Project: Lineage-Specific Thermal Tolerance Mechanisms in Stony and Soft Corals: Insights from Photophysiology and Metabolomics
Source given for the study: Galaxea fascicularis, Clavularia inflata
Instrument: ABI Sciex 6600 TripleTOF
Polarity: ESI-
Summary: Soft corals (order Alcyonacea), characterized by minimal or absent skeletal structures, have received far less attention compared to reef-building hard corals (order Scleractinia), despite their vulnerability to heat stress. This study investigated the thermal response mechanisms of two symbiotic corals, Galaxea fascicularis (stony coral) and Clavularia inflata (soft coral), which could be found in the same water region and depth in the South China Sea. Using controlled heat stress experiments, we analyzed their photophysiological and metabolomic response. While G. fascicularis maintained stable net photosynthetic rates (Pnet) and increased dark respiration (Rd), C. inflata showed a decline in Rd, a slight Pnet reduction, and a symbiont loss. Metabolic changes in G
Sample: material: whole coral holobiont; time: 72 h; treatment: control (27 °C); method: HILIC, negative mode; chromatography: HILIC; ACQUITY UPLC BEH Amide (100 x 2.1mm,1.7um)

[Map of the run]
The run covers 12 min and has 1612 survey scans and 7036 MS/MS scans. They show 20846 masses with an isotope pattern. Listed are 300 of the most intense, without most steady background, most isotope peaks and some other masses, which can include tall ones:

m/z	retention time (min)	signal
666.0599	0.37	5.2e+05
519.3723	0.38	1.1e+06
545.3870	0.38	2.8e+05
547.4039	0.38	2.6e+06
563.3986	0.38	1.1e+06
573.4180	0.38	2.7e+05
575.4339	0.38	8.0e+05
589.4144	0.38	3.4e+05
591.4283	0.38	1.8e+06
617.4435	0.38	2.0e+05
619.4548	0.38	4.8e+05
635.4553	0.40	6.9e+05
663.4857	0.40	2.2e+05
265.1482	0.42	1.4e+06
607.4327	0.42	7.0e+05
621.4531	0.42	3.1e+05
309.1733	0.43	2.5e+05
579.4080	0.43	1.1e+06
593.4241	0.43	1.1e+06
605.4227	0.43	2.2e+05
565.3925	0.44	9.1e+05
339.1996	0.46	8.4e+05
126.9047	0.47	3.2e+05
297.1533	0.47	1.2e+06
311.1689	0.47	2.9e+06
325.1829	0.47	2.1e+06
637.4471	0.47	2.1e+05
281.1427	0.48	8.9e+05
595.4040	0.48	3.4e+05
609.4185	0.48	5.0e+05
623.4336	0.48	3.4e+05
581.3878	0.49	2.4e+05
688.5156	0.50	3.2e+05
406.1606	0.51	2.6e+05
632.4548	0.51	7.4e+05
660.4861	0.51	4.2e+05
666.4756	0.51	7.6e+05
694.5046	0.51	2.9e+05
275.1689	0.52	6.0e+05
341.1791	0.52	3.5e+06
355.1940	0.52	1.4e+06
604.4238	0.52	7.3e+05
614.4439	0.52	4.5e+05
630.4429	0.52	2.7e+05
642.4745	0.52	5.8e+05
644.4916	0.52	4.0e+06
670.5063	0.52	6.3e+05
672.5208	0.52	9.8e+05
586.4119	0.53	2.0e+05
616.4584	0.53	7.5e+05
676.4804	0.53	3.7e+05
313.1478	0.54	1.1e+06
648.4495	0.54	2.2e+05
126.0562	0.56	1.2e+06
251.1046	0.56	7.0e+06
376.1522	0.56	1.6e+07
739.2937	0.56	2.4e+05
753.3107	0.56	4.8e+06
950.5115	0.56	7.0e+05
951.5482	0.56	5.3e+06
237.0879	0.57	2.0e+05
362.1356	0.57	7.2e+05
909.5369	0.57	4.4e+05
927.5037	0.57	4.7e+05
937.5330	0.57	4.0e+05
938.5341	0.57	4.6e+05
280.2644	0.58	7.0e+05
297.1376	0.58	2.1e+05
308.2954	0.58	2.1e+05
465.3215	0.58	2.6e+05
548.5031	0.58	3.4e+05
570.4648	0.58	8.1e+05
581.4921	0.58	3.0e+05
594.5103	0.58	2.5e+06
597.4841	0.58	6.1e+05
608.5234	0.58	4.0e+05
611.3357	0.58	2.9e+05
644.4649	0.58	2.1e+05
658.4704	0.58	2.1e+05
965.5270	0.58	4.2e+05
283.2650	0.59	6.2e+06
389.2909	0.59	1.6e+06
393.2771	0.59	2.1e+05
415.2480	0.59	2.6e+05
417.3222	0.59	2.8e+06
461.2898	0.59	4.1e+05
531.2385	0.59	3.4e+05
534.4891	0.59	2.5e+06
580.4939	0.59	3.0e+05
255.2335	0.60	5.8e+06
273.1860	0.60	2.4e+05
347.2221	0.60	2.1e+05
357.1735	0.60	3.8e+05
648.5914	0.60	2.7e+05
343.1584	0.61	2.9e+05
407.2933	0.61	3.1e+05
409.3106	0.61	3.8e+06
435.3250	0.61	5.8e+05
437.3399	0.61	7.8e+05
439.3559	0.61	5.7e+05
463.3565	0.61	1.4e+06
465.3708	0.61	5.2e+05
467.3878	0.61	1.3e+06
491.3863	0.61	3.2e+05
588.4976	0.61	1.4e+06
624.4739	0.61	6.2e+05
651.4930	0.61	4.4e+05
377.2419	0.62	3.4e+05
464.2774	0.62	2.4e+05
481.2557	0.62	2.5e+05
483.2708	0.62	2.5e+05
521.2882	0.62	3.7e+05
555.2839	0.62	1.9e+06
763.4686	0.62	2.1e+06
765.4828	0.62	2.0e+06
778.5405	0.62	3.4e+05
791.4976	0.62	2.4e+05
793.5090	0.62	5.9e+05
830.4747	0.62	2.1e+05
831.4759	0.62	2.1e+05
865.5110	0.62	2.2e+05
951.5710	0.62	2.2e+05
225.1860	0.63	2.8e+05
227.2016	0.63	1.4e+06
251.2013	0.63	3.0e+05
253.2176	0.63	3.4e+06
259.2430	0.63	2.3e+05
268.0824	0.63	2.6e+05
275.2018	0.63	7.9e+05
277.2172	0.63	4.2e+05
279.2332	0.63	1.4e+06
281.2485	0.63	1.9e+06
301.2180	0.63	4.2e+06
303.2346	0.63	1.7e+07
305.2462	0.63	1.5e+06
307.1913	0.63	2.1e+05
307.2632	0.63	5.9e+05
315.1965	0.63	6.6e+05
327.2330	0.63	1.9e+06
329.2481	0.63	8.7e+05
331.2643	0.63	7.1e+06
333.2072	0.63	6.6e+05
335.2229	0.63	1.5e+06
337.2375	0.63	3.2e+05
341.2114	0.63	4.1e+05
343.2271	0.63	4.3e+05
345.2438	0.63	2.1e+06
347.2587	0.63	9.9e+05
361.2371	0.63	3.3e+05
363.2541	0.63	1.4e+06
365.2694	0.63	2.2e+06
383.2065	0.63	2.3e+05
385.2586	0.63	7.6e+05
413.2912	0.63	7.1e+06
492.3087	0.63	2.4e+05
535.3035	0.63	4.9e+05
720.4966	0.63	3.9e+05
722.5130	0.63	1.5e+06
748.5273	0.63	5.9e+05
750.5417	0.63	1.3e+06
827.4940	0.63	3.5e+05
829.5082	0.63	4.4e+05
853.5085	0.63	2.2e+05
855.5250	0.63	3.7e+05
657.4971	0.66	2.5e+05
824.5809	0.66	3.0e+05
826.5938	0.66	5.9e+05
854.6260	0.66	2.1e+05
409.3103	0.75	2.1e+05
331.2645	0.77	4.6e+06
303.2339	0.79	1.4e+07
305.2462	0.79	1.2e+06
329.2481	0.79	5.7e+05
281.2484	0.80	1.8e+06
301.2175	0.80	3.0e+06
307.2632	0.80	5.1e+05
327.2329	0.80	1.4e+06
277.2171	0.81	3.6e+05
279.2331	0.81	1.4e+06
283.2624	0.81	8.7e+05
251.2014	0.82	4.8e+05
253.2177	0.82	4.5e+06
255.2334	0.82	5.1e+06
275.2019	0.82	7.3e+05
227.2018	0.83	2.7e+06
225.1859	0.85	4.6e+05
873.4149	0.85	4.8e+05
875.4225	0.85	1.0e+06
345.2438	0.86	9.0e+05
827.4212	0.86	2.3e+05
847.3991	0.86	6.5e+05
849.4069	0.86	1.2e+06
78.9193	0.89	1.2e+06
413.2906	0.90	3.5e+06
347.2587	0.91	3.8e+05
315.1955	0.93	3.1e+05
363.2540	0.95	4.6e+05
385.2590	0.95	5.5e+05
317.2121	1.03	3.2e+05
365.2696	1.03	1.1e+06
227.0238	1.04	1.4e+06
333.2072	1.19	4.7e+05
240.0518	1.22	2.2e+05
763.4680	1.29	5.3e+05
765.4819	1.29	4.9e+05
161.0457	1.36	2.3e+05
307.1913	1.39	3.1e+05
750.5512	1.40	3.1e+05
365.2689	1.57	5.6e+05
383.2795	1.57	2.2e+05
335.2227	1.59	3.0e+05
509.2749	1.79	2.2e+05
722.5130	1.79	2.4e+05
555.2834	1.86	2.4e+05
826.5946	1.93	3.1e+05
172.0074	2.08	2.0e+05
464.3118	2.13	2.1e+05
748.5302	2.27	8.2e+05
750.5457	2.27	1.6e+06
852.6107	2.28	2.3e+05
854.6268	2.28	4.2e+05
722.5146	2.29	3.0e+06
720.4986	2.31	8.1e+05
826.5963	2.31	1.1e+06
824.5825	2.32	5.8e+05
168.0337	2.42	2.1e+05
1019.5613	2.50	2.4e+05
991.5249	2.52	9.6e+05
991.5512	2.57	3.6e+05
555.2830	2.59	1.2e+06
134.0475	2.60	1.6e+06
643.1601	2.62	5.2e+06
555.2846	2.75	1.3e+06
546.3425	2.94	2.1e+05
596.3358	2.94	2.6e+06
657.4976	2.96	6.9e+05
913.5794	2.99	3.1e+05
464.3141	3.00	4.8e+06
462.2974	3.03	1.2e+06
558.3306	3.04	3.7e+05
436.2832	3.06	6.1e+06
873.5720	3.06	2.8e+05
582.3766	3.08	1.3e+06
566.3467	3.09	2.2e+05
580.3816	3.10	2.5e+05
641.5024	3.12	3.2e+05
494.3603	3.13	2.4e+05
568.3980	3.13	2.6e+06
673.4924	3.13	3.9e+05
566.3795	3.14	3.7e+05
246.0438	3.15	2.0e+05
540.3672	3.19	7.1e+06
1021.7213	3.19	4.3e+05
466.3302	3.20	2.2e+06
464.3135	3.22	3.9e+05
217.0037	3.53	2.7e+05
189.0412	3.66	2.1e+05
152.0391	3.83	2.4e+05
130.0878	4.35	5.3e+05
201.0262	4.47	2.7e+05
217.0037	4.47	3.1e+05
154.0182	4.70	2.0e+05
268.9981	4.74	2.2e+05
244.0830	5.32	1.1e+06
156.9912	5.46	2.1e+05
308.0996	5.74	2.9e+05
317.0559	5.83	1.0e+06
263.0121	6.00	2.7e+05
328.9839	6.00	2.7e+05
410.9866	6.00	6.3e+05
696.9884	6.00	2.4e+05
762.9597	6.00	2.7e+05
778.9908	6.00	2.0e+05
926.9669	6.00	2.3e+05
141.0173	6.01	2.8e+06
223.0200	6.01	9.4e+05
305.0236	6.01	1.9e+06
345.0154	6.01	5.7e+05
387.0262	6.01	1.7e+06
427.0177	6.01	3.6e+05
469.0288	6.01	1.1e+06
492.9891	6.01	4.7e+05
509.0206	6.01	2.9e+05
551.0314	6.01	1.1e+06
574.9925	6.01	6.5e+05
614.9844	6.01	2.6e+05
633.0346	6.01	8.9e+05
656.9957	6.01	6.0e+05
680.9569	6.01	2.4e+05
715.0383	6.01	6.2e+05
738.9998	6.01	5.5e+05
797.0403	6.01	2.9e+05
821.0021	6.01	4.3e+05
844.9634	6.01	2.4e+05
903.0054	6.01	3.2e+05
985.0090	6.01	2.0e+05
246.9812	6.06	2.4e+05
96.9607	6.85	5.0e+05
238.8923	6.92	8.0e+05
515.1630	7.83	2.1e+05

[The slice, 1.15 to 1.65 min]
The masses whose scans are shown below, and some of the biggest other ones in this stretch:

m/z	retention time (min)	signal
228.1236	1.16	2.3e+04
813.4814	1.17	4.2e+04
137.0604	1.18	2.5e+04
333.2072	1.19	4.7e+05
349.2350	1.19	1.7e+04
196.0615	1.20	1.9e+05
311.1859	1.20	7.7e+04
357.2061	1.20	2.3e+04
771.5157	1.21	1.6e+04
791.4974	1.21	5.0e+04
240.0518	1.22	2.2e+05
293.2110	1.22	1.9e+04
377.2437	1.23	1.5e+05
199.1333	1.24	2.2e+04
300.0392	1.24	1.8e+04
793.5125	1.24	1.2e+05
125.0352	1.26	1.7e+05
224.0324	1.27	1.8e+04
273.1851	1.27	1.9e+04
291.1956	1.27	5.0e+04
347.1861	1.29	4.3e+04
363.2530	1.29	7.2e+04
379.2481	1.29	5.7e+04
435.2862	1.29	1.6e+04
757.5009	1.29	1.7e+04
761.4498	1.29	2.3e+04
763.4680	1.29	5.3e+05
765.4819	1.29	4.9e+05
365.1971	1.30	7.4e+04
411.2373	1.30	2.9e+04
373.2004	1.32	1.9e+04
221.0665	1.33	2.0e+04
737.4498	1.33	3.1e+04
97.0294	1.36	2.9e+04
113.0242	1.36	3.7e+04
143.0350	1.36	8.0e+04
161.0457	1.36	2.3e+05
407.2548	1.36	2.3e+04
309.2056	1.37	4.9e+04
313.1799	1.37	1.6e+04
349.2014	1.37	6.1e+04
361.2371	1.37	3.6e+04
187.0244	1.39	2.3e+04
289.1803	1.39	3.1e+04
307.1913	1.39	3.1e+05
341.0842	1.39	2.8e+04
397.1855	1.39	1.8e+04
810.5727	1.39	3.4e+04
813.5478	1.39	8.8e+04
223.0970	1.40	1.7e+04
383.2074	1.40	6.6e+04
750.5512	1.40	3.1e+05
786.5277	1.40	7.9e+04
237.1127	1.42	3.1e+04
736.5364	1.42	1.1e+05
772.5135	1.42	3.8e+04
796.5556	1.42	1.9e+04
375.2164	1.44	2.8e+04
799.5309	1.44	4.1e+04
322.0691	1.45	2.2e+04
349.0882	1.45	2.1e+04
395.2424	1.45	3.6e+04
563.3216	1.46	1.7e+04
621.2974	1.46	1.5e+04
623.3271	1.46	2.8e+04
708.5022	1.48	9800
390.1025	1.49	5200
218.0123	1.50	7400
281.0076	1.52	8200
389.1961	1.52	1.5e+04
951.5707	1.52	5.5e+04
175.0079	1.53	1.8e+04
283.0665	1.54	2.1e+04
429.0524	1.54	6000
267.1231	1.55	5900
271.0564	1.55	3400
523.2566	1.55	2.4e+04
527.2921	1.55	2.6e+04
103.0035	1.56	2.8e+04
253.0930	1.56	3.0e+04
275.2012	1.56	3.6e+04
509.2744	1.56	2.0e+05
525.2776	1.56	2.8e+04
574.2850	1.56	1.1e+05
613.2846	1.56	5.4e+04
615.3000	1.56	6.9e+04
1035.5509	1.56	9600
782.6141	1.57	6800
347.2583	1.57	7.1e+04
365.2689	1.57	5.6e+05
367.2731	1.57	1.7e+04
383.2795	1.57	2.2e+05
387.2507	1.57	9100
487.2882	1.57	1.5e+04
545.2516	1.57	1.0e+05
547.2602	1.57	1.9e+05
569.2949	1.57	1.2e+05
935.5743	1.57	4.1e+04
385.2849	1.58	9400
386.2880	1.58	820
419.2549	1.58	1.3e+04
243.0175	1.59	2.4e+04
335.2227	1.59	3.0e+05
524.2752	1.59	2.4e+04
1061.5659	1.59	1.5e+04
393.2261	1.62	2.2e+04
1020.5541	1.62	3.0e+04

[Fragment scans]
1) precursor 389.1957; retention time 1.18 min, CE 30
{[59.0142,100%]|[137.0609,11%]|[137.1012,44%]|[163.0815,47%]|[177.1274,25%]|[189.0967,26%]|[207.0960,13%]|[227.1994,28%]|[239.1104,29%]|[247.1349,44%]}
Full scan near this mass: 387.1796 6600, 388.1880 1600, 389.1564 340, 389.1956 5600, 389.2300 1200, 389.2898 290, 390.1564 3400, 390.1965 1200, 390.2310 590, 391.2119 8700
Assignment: Ion formula C20H30NaO6-; adduct and structure open. Another ion of the same compound would help confirm this.

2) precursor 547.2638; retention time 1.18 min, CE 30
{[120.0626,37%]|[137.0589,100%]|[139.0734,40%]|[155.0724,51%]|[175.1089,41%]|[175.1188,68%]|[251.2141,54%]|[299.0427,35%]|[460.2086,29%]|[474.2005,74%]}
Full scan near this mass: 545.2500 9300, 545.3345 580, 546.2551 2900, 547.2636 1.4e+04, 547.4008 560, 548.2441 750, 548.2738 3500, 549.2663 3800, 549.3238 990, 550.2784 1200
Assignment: Unknown.

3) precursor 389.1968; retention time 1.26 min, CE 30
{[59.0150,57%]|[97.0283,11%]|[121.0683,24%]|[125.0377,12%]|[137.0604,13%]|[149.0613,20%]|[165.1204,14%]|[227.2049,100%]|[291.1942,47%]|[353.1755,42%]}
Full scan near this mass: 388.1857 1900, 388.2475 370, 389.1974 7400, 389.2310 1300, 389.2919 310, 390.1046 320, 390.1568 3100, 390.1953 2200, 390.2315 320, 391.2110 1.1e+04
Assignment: Best ion formula, uncertain: C22H29O6-. This scan alone may not settle the call.

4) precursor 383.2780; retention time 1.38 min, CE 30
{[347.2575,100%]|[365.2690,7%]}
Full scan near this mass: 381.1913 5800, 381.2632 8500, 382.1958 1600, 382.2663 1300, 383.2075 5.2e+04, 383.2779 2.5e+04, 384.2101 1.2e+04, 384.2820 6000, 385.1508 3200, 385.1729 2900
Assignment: C22H39O5-; most likely C22H40O5 as [M-H]-. No structure assigned. (p = 0.96). Likely class: Fatty Acyls.
Candidates for C22H40O5 [M-H]-, with the chance of each: CCCCC(C)(O)CC=CC1C(O)CC(=O)C1CCCCCCC(O)CO (9%) | CCCCC(C)CC(O)CCC1C(O)CC(=O)C1CCCCCCC(=O)O (in silico) (3%) | something else (88%)
Fragment ions: 347.2575 C22H35O3- loss of 2 H2O | 365.2690 C22H37O4- loss of H2O

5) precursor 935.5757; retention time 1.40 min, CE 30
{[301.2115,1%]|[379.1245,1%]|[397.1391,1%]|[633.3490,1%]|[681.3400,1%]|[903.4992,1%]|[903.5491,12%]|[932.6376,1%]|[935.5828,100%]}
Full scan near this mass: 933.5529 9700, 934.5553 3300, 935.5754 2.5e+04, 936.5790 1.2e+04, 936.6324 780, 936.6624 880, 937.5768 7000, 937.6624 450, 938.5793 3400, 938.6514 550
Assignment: Ion formula C48H89O13P2-; adduct and structure open. This scan alone may not settle the call. (p = 0.91).
Candidates for C48H90O13P2 [M-H]-, with the chance of each: CCCCCC=CCC=CCC=CCCCCC(=O)OCC(COP(=O)(O)OCC(O)COP(=O)(O)O)OC(=O)CCCCCCCCCCCCCCCCCCCCCCC (18%) | CCCCCC=CCC=CCC=CCCCCC(=O)OC(COC(=O)CCCCCCCCCCCCCCCCCCCCCCC)COP(=O)(O)OCC(O)COP(=O)(O)O (5%) | CCCCCC=CCC=CCC=CCCCCCCCCC(=O)OCC(COP(=O)(O)OCC(O)COP(=O)(O)O)OC(=O)CCCCCCCCCCCCCCCCCCC (3%) | something else (74%)
Fragment ions: 397.1391 C12H31O10P2- | 903.5491 C47H85O12P2- loss of CH4O | 935.5828 C48H89O13P2- precursor

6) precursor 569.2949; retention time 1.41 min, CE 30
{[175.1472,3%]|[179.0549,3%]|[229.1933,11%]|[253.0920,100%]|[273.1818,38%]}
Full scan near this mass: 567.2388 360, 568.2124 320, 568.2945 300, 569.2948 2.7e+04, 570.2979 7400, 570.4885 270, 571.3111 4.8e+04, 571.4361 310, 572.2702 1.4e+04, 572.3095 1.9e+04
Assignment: Tentatively the lipid MGMG 18:5 (C27H42O9, [M+CH3COO]-). Another ion of the same compound would help confirm this. (p = 0.56).
Fragment ions: 253.0920 C9H17O8-

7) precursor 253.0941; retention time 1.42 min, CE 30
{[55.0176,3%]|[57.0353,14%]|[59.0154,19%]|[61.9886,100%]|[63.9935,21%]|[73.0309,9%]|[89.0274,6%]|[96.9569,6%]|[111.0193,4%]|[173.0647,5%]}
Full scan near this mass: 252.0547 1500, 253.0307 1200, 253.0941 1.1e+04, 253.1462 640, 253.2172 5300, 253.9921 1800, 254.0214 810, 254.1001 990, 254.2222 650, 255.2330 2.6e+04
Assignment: Elutes with scan 6, whose fragments include this mass, so it may be a piece formed before the scan. Without that clue: Best ion formula, uncertain: C9H17O8-. Possibly formed in the source. Much of the strong signal is not assigned to this ion.

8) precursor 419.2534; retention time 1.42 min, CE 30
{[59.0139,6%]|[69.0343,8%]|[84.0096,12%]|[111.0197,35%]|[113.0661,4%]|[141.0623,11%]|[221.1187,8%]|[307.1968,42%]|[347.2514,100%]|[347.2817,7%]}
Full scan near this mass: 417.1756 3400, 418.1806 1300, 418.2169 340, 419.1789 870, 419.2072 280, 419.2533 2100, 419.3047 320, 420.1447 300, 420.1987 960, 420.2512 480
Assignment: Appears at about the same time as scan 4, and the two masses fit one molecule, C22H40O5, as [M-H]- there and [M+Cl]- here. From this scan alone: Small ions: 111.0197 C4H3N2O2-, 84.0096 C3H2NO2-, 59.0139 C2H3O2-. The spectrum may be mixed.

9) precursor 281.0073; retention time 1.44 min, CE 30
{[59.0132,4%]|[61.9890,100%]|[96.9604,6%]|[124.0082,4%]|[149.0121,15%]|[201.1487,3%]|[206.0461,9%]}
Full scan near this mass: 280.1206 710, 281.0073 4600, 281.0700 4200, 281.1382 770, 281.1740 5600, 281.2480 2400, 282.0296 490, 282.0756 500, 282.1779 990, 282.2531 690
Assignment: Candidate ion formulas, none certain: C7H9N2O8S- 0.20. The spectrum may be mixed.

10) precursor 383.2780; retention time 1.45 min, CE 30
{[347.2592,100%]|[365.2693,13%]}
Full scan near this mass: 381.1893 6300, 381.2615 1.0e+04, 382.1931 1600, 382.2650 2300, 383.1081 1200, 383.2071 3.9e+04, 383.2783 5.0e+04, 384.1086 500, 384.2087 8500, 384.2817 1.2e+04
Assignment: C22H39O5-; most likely C22H40O5 as [M-H]-. No structure assigned. (p = 0.86). Likely class: Fatty Acyls.
Candidates for C22H40O5 [M-H]-, with the chance of each: CCCCC(C)CC(O)CCC1C(O)CC(=O)C1CCCCCCC(=O)O (in silico) (7%) | CCCCC(C)(O)CC=CC1C(O)CC(=O)C1CCCCCCC(O)CO (3%) | CCCCC(C)(C)C(O)CCC1C(O)CC(=O)C1CCCCCCC(=O)O (in silico) (3%) | something else (87%)
Fragment ions: 347.2592 C22H35O3- loss of 2 H2O | 365.2693 C22H37O4- loss of H2O

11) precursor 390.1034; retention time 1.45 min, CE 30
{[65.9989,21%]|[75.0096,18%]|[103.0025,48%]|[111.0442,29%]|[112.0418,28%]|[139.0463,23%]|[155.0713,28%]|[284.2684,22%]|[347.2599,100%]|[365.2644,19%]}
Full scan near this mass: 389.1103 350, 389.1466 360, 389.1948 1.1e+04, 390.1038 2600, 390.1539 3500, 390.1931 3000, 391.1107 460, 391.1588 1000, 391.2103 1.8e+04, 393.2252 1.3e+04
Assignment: Small ions: 75.0096 C2H3O3-. The spectrum may be mixed.

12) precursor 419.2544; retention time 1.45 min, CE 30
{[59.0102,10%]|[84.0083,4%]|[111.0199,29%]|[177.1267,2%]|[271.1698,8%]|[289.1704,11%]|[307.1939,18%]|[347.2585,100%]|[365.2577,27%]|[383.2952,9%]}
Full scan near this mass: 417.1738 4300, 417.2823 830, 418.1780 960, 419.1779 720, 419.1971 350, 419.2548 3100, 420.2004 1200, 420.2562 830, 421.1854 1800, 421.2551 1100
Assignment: Appears at about the same time as scan 4, and together they fit one molecule, C22H40O5, as [M-H]- there and [M+Cl]- here. Going by this scan only: Small ions: 111.0199 C4H3N2O2-. Candidate ion formulas, none certain: C23H35N2O5- 0.42.

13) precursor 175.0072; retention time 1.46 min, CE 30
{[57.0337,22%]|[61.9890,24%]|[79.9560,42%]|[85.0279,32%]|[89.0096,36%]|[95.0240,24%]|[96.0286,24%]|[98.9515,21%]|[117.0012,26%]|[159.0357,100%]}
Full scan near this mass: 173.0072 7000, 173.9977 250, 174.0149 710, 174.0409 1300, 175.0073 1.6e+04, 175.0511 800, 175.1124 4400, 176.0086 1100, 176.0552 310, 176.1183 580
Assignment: Best ion formula, uncertain: C6H7O4S-. Much of the strong signal is not assigned to this ion.

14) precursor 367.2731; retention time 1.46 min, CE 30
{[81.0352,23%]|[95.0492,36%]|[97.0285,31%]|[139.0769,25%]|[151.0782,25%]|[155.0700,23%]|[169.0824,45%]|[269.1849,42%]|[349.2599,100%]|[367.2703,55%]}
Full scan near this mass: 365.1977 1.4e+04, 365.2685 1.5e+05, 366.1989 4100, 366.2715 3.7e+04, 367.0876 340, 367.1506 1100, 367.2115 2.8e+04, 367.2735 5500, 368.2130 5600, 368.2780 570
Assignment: Small ions: 81.0352 C5H5O-. The spectrum may be mixed.

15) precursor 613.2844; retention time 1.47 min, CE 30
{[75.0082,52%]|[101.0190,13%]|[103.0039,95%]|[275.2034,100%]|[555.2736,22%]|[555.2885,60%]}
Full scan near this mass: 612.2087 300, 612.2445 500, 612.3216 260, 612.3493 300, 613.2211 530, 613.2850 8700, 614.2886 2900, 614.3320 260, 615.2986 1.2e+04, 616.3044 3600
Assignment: Small ions: 103.0039 C3H3O4-, 75.0082 C2H3O3-.

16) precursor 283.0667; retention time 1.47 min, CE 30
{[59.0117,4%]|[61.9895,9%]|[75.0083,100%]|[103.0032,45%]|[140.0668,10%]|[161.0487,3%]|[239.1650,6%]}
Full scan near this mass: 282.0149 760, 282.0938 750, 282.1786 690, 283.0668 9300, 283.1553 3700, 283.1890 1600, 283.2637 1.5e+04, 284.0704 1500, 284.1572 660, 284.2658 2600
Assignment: Losses from the precursor: C6H12O6 to 103.0032. Candidate ion formulas, none certain: C9H15O10- 0.79. The first would be C9H16O10 as [M-H]-. Under C9H15O10-: assigned ions: 103.0032 C3H3O4-, 75.0083 C2H3O3-. The spectrum may be mixed.

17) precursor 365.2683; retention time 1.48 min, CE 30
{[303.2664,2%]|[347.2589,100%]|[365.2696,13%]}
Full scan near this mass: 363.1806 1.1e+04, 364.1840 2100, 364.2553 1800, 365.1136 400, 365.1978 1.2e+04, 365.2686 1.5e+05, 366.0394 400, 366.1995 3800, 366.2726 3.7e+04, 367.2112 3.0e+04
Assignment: Elutes with scan 4, and the two masses fit one molecule, C22H40O5, as [M-H]- there and [M-H-H2O]- here. So this ion is probably C22H37O4-.
Fragment ions: 347.2589 C22H35O3- loss of H2O | 365.2696 C22H37O4- precursor

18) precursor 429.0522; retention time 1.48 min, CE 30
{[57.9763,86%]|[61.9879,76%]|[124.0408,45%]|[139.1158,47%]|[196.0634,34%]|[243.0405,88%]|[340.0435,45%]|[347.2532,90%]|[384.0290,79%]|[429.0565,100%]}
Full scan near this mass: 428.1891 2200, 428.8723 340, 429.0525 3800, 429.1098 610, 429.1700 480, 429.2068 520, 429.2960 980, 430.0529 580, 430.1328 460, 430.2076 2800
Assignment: Small ions: 124.0408 C6H6NO2-.

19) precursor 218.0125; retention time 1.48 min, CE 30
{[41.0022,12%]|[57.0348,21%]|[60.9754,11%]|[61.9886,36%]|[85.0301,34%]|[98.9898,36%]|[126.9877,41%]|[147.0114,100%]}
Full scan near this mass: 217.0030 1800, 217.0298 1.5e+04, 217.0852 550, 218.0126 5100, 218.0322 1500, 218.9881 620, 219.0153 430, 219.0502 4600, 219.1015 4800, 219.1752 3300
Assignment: Small ions: 85.0301 C4H5O2-, 57.0348 C3H5O-.

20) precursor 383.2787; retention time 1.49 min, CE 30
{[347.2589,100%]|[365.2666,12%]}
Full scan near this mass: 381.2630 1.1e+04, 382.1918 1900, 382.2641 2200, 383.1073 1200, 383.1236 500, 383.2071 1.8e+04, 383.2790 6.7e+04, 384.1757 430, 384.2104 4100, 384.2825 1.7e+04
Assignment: C22H39O5-; most likely C22H40O5 as [M-H]-. No structure assigned. (p = 0.92). Likely class: Fatty Acyls.
Candidates for C22H40O5 [M-H]-, with the chance of each: CCCCC(C)(O)CC=CC1C(O)CC(=O)C1CCCCCCC(O)CO (7%) | CCCCC(C)CC(O)CCC1C(O)CC(=O)C1CCCCCCC(=O)O (in silico) (4%) | something else (89%)
Fragment ions: 347.2589 C22H35O3- loss of 2 H2O

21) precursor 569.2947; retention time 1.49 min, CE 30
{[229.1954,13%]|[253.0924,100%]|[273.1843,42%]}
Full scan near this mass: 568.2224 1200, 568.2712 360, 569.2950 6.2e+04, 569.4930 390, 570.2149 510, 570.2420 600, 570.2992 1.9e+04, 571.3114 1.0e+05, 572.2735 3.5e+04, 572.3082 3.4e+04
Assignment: Tentatively the lipid MGMG 18:5 (C27H42O9, [M+CH3COO]-). (p = 0.57).
Fragment ions: 229.1954 C17H25- | 253.0924 C9H17O8-

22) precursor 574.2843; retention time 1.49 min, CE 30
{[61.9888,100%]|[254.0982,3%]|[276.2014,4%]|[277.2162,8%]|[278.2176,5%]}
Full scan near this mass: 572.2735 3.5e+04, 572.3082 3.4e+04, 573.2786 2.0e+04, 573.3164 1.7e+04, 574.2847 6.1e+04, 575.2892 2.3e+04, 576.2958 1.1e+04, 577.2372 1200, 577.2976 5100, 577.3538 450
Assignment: Candidate ion formulas, none certain: C31H46NO5P2- 0.09.

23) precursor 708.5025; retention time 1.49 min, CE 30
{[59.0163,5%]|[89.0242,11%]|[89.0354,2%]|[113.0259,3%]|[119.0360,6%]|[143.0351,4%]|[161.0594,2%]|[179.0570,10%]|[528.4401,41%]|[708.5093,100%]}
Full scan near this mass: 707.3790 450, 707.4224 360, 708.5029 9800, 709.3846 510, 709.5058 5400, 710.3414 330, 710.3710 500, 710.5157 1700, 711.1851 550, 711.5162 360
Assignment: Losses from the precursor: C6H12O6 to 528.4401. Small ions: 89.0242 C3H5O3-. Commonly read as 89.0242 (lactate), though other structures fit.

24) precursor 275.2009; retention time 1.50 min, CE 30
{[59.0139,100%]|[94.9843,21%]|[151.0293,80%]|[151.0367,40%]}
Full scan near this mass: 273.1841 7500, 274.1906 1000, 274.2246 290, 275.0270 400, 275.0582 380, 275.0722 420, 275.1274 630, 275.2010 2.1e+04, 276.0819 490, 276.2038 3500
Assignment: Best ion formula, uncertain: C18H27O2-. This scan alone may not settle the call. Much of the strong signal is not assigned to this ion.

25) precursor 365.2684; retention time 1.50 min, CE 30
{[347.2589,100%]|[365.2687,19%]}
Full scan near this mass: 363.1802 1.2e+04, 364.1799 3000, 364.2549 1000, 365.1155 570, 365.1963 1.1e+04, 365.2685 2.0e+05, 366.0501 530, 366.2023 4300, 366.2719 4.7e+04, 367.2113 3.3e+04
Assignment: Comes out with scan 4, and together they fit one molecule, C22H40O5, as [M-H]- there and [M-H-H2O]- here. So this ion is probably C22H37O4-.
Fragment ions: 347.2589 C22H35O3- loss of H2O | 365.2687 C22H37O4- precursor

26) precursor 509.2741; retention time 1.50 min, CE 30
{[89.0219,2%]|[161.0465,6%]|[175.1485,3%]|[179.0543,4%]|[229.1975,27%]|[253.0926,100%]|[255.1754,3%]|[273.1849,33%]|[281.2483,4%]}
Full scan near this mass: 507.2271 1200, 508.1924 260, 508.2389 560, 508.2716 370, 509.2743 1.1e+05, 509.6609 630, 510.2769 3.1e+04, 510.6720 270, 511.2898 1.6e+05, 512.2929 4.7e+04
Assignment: Elutes with scan 6, and the two masses fit one molecule, C27H42O9, as [M+CH3COO]- there and [M-H]- here. Likely the lipid MGMG 18:5 (C27H42O9, [M-H]-). (p = 0.80).
Fragment ions: 161.0465 C6H9O5- | 253.0926 C9H17O8- | 273.1849 C18H25O2-

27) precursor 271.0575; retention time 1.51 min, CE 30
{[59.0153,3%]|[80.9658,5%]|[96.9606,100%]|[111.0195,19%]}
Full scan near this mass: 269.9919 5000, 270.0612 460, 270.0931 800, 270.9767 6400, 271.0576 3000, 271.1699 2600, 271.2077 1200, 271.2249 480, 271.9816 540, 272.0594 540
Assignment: Reads as inorganic or metal-containing ion. (p = 0.80) The spectrum may be mixed.

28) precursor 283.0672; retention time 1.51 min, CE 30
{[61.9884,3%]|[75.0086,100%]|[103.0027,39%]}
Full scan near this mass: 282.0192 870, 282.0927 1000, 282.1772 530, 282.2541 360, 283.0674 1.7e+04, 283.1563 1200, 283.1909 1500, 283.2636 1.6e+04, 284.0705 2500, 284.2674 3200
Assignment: Small ions: 75.0086 C2H3O3-. Candidate ion formulas, none certain: C10H11N4O6- 0.25. The spectrum may be mixed.

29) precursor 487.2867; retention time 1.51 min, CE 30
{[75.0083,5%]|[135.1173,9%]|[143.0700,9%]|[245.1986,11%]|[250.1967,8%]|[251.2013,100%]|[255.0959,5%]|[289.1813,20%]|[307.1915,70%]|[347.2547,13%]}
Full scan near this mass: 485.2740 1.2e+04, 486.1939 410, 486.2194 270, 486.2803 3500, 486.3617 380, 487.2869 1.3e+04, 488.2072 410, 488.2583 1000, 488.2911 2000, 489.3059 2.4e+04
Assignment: Small ions: 135.1173 C10H15-, 75.0083 C2H3O3-.

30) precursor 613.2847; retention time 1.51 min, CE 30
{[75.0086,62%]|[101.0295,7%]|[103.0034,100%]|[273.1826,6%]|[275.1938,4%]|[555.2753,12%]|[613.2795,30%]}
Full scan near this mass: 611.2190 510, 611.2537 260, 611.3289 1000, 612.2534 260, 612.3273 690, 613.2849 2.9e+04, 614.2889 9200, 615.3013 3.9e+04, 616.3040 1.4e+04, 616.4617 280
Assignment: Small ions: 103.0034 C3H3O4-, 75.0086 C2H3O3-.

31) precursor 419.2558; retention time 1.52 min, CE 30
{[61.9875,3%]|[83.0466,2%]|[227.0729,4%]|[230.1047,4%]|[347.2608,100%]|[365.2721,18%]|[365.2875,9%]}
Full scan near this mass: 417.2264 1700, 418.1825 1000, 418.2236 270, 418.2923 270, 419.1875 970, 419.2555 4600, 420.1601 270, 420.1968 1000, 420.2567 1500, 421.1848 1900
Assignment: Comes out with scan 4, and together they fit one molecule, C22H40O5, as [M-H]- there and [M+Cl]- here. So this ion is probably C22H40ClO5-.
Fragment ions: 347.2608 C22H35O3-

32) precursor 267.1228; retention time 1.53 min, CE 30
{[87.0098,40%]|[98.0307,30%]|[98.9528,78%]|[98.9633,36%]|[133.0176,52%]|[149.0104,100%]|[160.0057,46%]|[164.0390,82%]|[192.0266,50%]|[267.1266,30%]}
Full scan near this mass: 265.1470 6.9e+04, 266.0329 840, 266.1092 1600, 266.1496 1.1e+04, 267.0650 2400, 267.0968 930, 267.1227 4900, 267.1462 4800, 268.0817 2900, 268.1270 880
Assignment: Best ion formula, uncertain: C14H19O5-. Another ion of the same compound would help confirm this. Much of the strong signal is not assigned to this ion. The spectrum may be mixed.

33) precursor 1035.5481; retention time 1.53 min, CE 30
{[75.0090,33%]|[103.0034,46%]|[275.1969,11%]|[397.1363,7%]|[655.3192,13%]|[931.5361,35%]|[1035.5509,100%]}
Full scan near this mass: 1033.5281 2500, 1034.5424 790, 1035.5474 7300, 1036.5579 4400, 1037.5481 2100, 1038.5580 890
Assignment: Small ions: 103.0034 C3H3O4-, 75.0090 C2H3O3-.

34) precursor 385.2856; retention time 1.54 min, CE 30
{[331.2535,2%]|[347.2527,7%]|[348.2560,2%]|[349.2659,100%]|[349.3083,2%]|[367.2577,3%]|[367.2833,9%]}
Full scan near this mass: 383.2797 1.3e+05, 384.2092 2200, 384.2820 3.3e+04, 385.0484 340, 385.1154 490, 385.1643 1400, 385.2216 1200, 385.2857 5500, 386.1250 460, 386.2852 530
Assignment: Best ion formula, uncertain: C22H39O5-. The selected precursor is its M+2 isotope peak.

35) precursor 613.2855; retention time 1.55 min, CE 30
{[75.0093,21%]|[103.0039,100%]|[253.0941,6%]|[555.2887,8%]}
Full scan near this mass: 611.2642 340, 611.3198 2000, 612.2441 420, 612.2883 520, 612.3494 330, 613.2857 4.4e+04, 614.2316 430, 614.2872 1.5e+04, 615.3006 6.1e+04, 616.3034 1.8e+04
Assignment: Small ions: 103.0039 C3H3O4-, 75.0093 C2H3O3-.

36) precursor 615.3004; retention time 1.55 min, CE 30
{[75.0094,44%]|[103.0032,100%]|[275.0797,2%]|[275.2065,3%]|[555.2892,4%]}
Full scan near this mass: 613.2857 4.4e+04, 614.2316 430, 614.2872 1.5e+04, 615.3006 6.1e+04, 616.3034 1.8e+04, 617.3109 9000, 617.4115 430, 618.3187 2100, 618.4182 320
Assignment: Small ions: 103.0032 C3H3O4-, 75.0094 C2H3O3-.

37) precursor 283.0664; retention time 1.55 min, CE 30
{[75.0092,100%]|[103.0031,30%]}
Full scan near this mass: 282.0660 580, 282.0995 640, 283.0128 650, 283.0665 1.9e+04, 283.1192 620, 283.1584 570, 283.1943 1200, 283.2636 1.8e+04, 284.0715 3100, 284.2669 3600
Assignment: Candidate ion formulas, none certain: C9H15O10- 0.88. The first would be C9H16O10 as [M-H]-. Under C9H15O10-: peaks explained: 103.0031 C3H3O4-, 75.0092 C2H3O3-. The spectrum may be mixed.

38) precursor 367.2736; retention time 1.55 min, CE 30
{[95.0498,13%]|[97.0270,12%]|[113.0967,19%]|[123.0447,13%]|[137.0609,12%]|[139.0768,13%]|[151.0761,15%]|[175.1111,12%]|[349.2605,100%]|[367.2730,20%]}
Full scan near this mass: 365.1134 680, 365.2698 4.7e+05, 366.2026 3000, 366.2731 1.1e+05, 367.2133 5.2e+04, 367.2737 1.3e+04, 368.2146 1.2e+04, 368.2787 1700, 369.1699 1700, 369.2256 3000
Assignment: Unassigned. The spectrum may be mixed.

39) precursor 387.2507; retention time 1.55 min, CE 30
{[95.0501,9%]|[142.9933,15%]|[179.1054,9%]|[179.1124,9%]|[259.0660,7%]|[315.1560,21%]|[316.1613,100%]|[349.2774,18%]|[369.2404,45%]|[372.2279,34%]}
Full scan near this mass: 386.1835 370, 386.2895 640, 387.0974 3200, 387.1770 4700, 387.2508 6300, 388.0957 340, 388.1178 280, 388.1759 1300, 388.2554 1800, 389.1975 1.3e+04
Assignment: Ion formula C22H36NaO4-; adduct and structure open. Another ion of the same compound would help confirm this. The spectrum may be mixed.

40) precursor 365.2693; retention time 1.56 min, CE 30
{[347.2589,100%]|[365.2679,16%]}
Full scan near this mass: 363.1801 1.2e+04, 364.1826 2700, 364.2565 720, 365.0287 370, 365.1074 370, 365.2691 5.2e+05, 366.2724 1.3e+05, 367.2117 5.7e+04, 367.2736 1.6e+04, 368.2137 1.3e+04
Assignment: Elutes with scan 4, and the two masses fit one molecule, C22H40O5, as [M-H]- there and [M-H-H2O]- here. That would make the ion C22H37O4-.
Fragment ions: 347.2589 C22H35O3- loss of H2O | 365.2679 C22H37O4- precursor

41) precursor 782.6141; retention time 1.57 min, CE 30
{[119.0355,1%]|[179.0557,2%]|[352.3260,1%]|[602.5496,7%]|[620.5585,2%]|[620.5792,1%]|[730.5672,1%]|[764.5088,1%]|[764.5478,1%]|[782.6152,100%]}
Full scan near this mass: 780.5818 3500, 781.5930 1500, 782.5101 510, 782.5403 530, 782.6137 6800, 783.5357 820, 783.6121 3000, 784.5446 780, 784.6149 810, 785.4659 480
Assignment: Ion formula C45H84NO9-; adduct and structure open. (p = 0.98). Likely class: Sphingolipids.
Fragment ions: 119.0355 C4H7O4- | 179.0557 C6H11O6- | 602.5496 C39H72NO3- | 620.5792 C43H74NO- | 782.6152 C45H84NO9- precursor

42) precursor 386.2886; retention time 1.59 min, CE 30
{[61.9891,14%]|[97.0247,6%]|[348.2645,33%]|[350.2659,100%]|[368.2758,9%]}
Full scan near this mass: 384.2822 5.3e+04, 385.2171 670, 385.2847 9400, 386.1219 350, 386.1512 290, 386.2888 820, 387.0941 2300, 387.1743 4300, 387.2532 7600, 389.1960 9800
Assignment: Best ion formula, uncertain: C17H36N7O3-. (p = 0.66) The spectrum may be mixed.
Fragment ions: 350.2659 C17H32N7O- loss of 2 H2O | 368.2758 C17H34N7O2- loss of H2O

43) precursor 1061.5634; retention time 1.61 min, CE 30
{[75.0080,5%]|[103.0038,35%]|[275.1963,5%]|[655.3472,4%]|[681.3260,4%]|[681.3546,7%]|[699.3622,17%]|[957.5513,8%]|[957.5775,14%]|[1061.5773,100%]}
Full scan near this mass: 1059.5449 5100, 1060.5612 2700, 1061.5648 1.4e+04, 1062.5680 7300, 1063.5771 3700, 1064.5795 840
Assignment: Small ions: 103.0038 C3H3O4-, 75.0080 C2H3O3-.

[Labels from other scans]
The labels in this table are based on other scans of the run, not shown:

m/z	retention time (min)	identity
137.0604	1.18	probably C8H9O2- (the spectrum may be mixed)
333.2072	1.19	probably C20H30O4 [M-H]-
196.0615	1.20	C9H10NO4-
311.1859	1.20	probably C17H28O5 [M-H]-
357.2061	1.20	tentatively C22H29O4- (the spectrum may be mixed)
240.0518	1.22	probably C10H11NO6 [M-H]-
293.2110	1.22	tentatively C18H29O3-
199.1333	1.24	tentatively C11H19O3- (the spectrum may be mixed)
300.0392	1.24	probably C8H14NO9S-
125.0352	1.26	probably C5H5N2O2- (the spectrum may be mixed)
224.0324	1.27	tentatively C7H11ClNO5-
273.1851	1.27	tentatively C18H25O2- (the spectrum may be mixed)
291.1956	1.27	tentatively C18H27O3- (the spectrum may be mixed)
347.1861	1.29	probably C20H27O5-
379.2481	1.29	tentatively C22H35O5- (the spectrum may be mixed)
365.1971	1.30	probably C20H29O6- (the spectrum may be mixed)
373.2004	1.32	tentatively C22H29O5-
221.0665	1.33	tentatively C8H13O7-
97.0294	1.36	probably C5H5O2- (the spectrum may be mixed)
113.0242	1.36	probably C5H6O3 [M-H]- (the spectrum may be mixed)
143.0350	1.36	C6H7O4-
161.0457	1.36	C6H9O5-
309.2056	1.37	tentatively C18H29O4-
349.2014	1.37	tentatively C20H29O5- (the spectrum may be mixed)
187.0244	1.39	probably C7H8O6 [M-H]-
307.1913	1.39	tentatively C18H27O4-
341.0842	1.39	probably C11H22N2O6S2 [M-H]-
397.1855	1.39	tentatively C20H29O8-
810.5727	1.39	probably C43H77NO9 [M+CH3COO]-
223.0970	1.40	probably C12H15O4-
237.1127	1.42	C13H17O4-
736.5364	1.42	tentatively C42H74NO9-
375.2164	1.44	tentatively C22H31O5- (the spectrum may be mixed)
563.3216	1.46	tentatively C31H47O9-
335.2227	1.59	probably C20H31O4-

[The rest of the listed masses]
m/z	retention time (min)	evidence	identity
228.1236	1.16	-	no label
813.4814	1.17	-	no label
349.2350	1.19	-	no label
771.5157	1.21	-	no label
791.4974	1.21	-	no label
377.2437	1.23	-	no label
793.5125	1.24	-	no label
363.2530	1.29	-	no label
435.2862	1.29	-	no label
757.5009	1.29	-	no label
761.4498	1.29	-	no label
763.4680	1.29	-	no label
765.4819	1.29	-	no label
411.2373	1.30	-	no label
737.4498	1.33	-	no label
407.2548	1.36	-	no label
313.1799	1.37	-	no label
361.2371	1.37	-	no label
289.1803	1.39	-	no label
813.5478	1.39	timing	probably [M+NO3]- of the molecule that gives 810.5727 (C43H77NO9)
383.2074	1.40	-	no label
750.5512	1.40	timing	probably [M-H]- of the molecule that gives 810.5727 (C43H77NO9)
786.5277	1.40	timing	probably [M+Cl]- of the molecule that gives 810.5727 (C43H77NO9)
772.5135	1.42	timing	probably [M+Cl]- of the molecule that gives 736.5364 (tentatively C42H75NO9)
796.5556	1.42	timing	probably [M+HCOO]- of the molecule that gives 810.5727 (C43H77NO9)
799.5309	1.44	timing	probably [M+NO3]- of the molecule that gives 736.5364 (tentatively C42H75NO9)
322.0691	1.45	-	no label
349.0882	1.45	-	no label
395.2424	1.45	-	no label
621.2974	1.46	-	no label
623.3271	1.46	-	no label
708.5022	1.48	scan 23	no label
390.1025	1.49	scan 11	no label
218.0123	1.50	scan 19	no label
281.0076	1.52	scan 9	no label
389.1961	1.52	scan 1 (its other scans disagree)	probably C20H30NaO6-
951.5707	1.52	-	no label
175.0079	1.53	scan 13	tentatively C6H7O4S- (the spectrum may be mixed)
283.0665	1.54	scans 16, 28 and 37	no label
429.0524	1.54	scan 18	no label
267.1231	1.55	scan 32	tentatively C14H19O5- (the spectrum may be mixed)
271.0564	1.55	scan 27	probably an inorganic or metal-containing ion
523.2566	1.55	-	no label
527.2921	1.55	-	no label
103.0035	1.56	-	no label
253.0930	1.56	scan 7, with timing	C9H17O8-, probably an in-source fragment of the molecule that gives 509.2744 (likely MGMG 18:5)
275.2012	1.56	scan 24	tentatively C18H27O2- (the spectrum may be mixed)
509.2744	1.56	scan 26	likely MGMG 18:5, C27H42O9 [M-H]-
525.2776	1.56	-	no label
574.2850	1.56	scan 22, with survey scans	probably an isotope peak of 572.2919
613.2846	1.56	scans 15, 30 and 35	no label
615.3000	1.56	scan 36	no label
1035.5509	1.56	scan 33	no label
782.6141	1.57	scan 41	C45H84NO9-
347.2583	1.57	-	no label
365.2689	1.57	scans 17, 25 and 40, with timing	probably [M-H-H2O]- of the molecule that gives 383.2795 (C22H40O5)
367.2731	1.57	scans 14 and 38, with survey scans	probably an isotope peak of 365.2689
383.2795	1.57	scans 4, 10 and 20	probably C22H40O5 [M-H]-
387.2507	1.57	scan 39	probably C22H36NaO4- (the spectrum may be mixed)
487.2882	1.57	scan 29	no label
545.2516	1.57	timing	probably [M+Cl]- of the molecule that gives 509.2744 (likely MGMG 18:5)
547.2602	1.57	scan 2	no label
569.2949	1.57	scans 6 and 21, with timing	probably [M+CH3COO]- of the molecule that gives 509.2744 (likely MGMG 18:5)
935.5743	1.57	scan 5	probably C48H89O13P2-
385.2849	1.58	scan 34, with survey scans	probably an isotope peak of 383.2795
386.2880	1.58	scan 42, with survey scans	probably an isotope peak of 383.2795, and not the ion that its scan alone suggests
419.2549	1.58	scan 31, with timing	probably [M+Cl]- of the molecule that gives 383.2795 (C22H40O5)
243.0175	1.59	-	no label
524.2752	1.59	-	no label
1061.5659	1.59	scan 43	no label
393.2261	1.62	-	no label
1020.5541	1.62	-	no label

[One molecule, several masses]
- At 1.39 min, 5 masses probably come from one molecule, C43H77NO9: 810.5727 [M+CH3COO]-, 750.5512 [M-H]-, 796.5556 [M+HCOO]-, 786.5277 [M+Cl]- and 813.5478 [M+NO3]-.
- At 1.42 min, 3 masses probably come from one molecule, C42H75NO9: 736.5364 [M-H]-, 772.5135 [M+Cl]- and 799.5309 [M+NO3]-.
- At 1.56 min, 4 masses probably come from one molecule, likely MGMG 18:5 (C27H42O9): 509.2744 [M-H]-, 569.2949 [M+CH3COO]-, 545.2516 [M+Cl]- and 253.0930 fragment.
- At 1.57 min, 3 masses probably come from one molecule, C22H40O5: 383.2795 [M-H]-, 419.2549 [M+Cl]- and 365.2689 [M-H-H2O]-.